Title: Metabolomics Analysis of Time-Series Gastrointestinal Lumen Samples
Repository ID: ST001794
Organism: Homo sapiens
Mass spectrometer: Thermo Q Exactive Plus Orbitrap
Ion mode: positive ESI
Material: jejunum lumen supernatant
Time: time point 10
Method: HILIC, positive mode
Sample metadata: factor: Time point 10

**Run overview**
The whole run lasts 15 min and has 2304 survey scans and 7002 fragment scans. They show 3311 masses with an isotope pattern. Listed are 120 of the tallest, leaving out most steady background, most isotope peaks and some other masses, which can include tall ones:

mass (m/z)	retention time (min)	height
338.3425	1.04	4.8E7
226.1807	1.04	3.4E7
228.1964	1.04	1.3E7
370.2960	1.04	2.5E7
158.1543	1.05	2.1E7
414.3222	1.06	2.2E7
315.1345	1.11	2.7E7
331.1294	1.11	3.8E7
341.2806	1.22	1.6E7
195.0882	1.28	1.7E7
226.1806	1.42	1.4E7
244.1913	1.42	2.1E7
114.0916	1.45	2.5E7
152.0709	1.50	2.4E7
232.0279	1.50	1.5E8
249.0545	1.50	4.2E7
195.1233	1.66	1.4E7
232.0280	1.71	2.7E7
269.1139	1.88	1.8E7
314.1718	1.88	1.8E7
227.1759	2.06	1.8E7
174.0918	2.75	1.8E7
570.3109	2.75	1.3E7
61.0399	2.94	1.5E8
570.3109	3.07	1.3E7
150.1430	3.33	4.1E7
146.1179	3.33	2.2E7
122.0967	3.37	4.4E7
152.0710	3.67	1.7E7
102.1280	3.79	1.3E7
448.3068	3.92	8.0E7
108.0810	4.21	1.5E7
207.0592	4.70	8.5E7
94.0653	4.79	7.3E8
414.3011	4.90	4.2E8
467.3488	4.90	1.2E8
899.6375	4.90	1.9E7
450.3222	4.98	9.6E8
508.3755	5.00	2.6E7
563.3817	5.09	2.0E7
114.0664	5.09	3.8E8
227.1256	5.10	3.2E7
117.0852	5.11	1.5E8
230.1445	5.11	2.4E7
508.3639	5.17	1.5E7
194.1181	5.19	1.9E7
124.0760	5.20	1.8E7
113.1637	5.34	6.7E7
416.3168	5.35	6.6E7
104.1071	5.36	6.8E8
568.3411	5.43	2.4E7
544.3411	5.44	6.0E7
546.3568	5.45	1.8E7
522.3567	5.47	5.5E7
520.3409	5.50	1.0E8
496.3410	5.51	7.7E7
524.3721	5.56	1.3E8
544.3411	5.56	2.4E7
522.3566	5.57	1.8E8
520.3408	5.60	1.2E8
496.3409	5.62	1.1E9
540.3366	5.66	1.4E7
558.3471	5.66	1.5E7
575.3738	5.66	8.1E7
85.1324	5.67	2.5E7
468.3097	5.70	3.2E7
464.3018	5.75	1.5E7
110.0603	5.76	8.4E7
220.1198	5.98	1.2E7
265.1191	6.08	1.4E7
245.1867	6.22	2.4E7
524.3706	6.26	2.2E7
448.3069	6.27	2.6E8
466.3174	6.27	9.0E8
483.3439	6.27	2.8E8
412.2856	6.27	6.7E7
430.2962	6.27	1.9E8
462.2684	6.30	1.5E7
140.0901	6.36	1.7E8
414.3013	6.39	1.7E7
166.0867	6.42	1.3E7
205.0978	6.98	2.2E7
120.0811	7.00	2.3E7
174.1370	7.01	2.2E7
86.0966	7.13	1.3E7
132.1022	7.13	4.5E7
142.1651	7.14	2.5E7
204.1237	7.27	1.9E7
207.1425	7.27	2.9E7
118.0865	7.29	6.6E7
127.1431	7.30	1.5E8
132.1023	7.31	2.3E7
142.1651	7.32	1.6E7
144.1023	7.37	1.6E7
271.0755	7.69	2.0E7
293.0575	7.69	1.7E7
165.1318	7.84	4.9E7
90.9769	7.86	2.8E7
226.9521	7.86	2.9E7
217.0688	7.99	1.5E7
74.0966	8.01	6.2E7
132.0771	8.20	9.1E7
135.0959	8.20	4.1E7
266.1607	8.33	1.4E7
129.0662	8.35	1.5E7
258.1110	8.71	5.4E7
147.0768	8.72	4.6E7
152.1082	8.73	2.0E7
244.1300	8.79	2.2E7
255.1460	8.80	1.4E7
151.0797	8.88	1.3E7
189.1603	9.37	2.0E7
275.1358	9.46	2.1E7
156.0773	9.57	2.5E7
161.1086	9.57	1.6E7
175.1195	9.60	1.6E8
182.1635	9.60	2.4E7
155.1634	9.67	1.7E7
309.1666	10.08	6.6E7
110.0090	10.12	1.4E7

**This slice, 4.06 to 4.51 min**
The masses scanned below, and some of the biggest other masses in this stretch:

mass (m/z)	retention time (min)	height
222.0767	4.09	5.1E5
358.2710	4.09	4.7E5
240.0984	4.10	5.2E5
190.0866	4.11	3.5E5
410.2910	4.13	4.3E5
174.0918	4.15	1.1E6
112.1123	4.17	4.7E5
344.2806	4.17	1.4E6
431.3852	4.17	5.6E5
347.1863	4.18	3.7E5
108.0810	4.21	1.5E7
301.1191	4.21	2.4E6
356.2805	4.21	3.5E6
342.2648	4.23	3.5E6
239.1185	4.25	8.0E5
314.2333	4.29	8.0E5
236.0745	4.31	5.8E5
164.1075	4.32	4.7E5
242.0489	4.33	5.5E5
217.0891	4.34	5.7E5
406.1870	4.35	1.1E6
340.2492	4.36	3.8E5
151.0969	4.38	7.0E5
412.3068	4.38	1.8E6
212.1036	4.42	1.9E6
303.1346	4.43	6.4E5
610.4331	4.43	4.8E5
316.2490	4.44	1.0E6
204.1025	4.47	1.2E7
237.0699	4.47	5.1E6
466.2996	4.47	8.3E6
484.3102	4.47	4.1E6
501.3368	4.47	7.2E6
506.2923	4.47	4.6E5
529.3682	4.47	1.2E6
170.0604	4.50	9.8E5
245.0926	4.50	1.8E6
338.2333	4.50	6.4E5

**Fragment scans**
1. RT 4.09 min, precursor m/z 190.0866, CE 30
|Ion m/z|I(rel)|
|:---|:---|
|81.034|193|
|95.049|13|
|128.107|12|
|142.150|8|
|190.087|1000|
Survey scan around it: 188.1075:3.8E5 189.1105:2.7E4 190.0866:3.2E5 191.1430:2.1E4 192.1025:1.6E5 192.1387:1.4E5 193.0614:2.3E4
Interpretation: The ion is C11H12NO2+. Possibly formed in the source. Estimated probability 0.98.
Annotated peaks:
  190.087 C11H12NO2+ (precursor)
  95.049 C6H7O+ (C5H5NO lost)
  81.034 C5H5O+

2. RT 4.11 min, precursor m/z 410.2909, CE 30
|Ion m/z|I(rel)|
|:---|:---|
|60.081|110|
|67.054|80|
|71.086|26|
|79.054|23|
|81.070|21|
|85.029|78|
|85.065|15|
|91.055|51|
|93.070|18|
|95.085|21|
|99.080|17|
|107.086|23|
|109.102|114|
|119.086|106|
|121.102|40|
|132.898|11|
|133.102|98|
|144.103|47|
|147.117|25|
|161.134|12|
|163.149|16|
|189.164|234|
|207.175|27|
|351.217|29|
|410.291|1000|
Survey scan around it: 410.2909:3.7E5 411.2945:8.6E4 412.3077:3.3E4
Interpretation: The ion is C23H40NO5+. Estimated probability 0.98.
Annotated peaks:
  410.291 C23H40NO5+ (precursor)
  351.217 C20H31O5+ (C3H9N lost)
  207.175 C14H23O+
  189.164 C14H21+
  163.149 C12H19+
  161.134 C12H17+
  147.117 C11H15+
  144.103 C7H14NO2+
  133.102 C10H13+
  121.102 C9H13+
  119.086 C9H11+
  109.102 C8H13+
  107.086 C8H11+
  99.080 C6H11O+
  95.085 C7H11+
  93.070 C7H9+
  91.055 C7H7+
  85.065 C5H9O+
  85.029 C4H5O2+
  81.070 C6H9+
  79.054 C6H7+
  71.086 C5H11+
  67.054 C5H7+
  60.081 C3H10N+

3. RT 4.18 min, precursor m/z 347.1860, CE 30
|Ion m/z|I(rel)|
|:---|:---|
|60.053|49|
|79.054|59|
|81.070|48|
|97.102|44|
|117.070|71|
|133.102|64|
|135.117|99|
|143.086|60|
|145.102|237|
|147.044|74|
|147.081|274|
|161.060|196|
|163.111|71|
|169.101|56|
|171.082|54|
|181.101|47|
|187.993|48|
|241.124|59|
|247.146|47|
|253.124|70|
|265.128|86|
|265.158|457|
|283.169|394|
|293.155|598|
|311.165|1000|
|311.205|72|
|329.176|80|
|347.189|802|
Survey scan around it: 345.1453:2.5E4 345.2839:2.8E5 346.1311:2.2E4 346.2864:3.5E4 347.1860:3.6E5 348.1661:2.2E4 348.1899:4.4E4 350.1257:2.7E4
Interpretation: Precursor loses 2 H2O to 311.165, 3 H2O to 293.155, CH2O2 + H2O to 283.169. By mass alone: 145.102 C11H13+, 143.086 C11H11+, 135.117 C10H15+, 133.102 C10H13+, 117.070 C9H9+, 79.054 C6H7+.

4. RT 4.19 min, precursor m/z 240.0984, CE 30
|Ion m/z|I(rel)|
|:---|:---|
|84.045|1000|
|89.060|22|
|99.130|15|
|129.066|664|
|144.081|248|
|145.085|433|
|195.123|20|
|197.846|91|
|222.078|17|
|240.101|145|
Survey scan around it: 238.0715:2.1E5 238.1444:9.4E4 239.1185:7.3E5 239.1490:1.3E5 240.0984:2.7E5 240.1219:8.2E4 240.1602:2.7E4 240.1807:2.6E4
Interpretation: The ion is C10H14N3O4+. Estimated probability 0.99. Likely class: Carboxylic acids and derivatives.
Annotated peaks:
  240.101 C10H14N3O4+ (precursor)
  129.066 C5H9N2O2+
  84.045 C4H6NO+

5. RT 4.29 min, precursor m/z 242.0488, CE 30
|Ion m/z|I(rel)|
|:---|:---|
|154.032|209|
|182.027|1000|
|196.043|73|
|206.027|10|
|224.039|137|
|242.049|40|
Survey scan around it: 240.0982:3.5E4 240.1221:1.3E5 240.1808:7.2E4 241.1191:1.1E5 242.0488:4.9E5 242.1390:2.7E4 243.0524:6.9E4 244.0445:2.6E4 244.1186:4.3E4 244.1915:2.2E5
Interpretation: Ion C10H12NO4S+, likely [M+H]+ of C10H11NO4S; structure open. Estimated probability 0.89.
Annotated peaks:
  242.049 C10H12NO4S+ (precursor)
  224.039 C10H10NO3S+ (H2O lost)
  196.043 C9H10NO2S+ (CH2O2 lost)
  182.027 C8H8NO2S+ (C2H4O2 lost)
  154.032 C7H8NOS+ (C3H4O3 lost)
Chance of each structure for C10H11NO4S [M+H]+:
  2-(5-acetamido-2-hydroxyphenyl)sulfanylacetic acid, CC(=O)Nc1ccc(O)c(SCC(=O)O)c1 50%
  other 50%

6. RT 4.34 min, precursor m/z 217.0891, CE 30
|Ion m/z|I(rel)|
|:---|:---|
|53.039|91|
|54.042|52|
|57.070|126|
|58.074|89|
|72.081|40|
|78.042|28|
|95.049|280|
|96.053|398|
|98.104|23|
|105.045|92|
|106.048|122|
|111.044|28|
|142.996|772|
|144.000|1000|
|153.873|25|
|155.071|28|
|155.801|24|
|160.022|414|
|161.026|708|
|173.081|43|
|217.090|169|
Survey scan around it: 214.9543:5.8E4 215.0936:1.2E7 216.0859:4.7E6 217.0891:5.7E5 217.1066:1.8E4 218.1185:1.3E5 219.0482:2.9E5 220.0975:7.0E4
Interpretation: Reads as magnesium adduct ion (MgC4H16N3O4Na+). Estimated probability 0.55.

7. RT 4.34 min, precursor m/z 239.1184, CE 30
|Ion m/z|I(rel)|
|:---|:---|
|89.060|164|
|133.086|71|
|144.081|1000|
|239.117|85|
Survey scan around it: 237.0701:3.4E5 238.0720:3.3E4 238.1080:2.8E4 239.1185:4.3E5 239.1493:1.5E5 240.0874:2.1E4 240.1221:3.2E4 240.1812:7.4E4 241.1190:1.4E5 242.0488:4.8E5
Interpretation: Tentative composition C15H15N2O+. Estimated probability 0.62.
Annotated peaks:
  239.117 C15H15N2O+ (precursor)
  144.081 C10H10N+ (C5H5NO lost)
Chance of each structure for C15H14N2O [M+H]+:
  O=c1ccccn1CCc1c[nH]c2ccccc12 (in silico) 11%
  1-[2-(1H-indol-3-yl)ethyl]pyrrole-2-carbaldehyde, O=Cc1cccn1CCc1c[nH]c2ccccc12 5%
  other 84%

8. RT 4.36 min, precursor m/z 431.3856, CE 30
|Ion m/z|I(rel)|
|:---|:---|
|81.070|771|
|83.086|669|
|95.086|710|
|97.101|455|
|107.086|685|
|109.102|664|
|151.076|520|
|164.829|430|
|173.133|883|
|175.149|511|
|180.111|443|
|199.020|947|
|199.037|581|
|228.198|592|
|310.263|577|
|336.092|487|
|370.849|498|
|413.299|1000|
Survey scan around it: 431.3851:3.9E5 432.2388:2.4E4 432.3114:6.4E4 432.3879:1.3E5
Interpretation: Tentative composition C24H51N2O4+. A better scan would help confirm this. Estimated probability 0.77.
Annotated peaks:
  175.149 C13H19+
  173.133 C13H17+
  151.076 C9H11O2+
  109.102 C8H13+
  107.086 C8H11+
  97.101 C7H13+
  95.086 C7H11+
  83.086 C6H11+
  81.070 C6H9+

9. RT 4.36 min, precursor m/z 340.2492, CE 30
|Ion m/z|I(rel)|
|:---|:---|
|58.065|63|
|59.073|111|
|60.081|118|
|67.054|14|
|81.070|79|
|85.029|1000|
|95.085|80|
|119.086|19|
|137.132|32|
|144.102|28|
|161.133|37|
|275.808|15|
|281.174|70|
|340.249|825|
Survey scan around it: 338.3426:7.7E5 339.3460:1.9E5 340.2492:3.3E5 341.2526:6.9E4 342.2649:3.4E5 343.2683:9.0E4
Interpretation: Level 3: CAR 12:2 | C19H33NO4 | [M+H]+.
Annotated peaks:
  340.249 C19H34NO4+ (precursor)
  95.085 C7H11+
  85.029 C4H5O2+
  81.070 C6H9+
  60.081 C3H10N+
  58.065 C3H8N+

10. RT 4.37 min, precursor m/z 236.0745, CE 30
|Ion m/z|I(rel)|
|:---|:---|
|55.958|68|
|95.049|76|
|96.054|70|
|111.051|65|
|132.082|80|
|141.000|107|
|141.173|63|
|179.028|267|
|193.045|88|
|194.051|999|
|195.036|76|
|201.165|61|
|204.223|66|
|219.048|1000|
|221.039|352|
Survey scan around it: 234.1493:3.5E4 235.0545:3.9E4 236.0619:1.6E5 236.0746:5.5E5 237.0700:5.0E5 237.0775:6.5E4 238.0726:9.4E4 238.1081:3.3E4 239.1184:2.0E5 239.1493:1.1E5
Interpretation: [M+NH4]+ of C12H10O2S: Diphenylsulfone, O=S(=O)(c1ccccc1)c1ccccc1.

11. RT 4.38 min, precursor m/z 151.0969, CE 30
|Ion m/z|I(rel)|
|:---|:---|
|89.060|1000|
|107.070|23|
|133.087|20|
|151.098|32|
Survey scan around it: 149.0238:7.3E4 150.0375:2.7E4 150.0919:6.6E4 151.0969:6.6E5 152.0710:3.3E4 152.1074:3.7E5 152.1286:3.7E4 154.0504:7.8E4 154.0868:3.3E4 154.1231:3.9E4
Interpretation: Likely Triethylene glycol, OCCOCCOCCO (C6H14O4, [M+H]+). Estimated probability 0.81. Likely class: Organooxygen compounds.
Annotated peaks:
  151.098 C6H15O4+ (precursor)
  89.060 C4H9O2+ from *CCOCCO
Chance of each structure for C6H14O4 [M+H]+:
  Triethylene glycol, OCCOCCOCCO 81%
  other 19%

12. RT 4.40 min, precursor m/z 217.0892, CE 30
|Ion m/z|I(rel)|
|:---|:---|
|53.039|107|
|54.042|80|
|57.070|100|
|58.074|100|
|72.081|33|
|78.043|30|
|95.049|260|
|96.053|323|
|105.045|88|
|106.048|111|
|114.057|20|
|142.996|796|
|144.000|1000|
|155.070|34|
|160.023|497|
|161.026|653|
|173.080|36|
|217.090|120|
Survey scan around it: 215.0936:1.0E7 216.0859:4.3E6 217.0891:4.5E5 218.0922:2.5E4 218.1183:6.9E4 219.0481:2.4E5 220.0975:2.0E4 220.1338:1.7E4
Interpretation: Reads as magnesium adduct ion (MgC4H16N3O4Na+). Estimated probability 0.55.

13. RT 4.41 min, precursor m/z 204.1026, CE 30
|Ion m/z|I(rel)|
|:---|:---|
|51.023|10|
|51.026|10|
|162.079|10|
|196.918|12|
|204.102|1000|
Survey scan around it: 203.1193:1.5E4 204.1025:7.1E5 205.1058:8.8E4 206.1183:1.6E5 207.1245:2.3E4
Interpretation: Tentative composition C12H14NO2+.

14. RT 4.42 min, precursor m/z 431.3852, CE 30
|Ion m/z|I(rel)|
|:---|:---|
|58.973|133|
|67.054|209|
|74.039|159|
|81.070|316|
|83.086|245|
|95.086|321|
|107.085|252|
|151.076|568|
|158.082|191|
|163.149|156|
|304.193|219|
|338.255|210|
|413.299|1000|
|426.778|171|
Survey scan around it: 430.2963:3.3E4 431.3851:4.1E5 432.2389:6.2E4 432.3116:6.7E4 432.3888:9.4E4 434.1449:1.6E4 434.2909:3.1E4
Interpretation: Tentative composition C24H51N2O4+. A better scan would help confirm this. Estimated probability 0.77.
Annotated peaks:
  163.149 C12H19+
  158.082 C7H12NO3+
  151.076 C9H11O2+
  107.085 C8H11+
  95.086 C7H11+
  83.086 C6H11+
  81.070 C6H9+
  67.054 C5H7+

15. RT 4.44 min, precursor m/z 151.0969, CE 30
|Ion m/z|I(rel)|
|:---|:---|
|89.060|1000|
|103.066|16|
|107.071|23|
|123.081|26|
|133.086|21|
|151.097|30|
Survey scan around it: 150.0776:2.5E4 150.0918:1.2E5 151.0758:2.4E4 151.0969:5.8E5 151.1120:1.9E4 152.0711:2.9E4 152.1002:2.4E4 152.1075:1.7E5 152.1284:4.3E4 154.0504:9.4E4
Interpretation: Likely Triethylene glycol, OCCOCCOCCO (C6H14O4, [M+H]+). Estimated probability 0.81. Likely class: Organooxygen compounds.
Annotated peaks:
  151.097 C6H15O4+ (precursor)
  89.060 C4H9O2+ from *CCOCCO
Chance of each structure for C6H14O4 [M+H]+:
  Triethylene glycol, OCCOCCOCCO 81%
  other 19%

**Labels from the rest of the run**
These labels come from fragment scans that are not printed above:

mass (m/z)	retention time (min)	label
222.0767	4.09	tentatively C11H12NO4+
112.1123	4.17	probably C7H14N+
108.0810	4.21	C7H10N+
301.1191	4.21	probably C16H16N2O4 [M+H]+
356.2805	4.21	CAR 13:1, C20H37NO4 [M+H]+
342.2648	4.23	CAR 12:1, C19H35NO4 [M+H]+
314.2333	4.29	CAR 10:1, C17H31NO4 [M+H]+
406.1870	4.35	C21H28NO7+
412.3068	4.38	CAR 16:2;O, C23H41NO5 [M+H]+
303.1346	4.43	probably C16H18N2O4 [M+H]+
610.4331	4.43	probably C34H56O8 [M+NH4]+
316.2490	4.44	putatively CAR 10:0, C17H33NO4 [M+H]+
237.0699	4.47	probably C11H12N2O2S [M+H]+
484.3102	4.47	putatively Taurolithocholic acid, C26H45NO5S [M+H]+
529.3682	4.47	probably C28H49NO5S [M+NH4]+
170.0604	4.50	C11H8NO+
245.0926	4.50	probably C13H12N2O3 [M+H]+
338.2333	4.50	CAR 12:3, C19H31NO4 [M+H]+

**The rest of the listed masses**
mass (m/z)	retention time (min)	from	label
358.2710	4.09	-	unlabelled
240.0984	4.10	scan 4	C10H14N3O4+
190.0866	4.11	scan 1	C11H12NO2+
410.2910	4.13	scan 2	C23H40NO5+
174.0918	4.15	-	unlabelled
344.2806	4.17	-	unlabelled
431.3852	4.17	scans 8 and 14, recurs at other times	tentatively C24H51N2O4+ (perhaps background, or a peak's tail)
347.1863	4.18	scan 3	unlabelled
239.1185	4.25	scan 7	tentatively C15H15N2O+
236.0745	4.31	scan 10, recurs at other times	likely Diphenylsulfone, C12H10O2S [M+NH4]+, usually a lab contaminant (perhaps background, or a peak's tail)
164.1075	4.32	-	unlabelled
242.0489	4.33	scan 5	probably C10H11NO4S [M+H]+
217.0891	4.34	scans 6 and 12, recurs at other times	probably a magnesium adduct ion (perhaps background, or a peak's tail)
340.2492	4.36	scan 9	CAR 12:2, C19H33NO4 [M+H]+
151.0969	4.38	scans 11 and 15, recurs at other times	likely Triethylene glycol, C6H14O4 [M+H]+, usually a lab contaminant (perhaps background, or a peak's tail)
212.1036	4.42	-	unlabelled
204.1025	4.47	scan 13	tentatively C12H14NO2+
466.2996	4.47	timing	probably [M+H-H2O]+ of the molecule that gives 484.3102 (putatively Taurolithocholic acid)
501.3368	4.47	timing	probably [M+NH4]+ of the molecule that gives 484.3102 (putatively Taurolithocholic acid)
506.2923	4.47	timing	probably [M+Na]+ of the molecule that gives 484.3102 (putatively Taurolithocholic acid)

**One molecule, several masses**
- At 4.47 min, 4 masses probably come from one molecule, putatively Taurolithocholic acid (C26H45NO5S): 484.3102 [M+H]+, 506.2923 [M+Na]+, 501.3368 [M+NH4]+ and 466.2996 [M+H-H2O]+.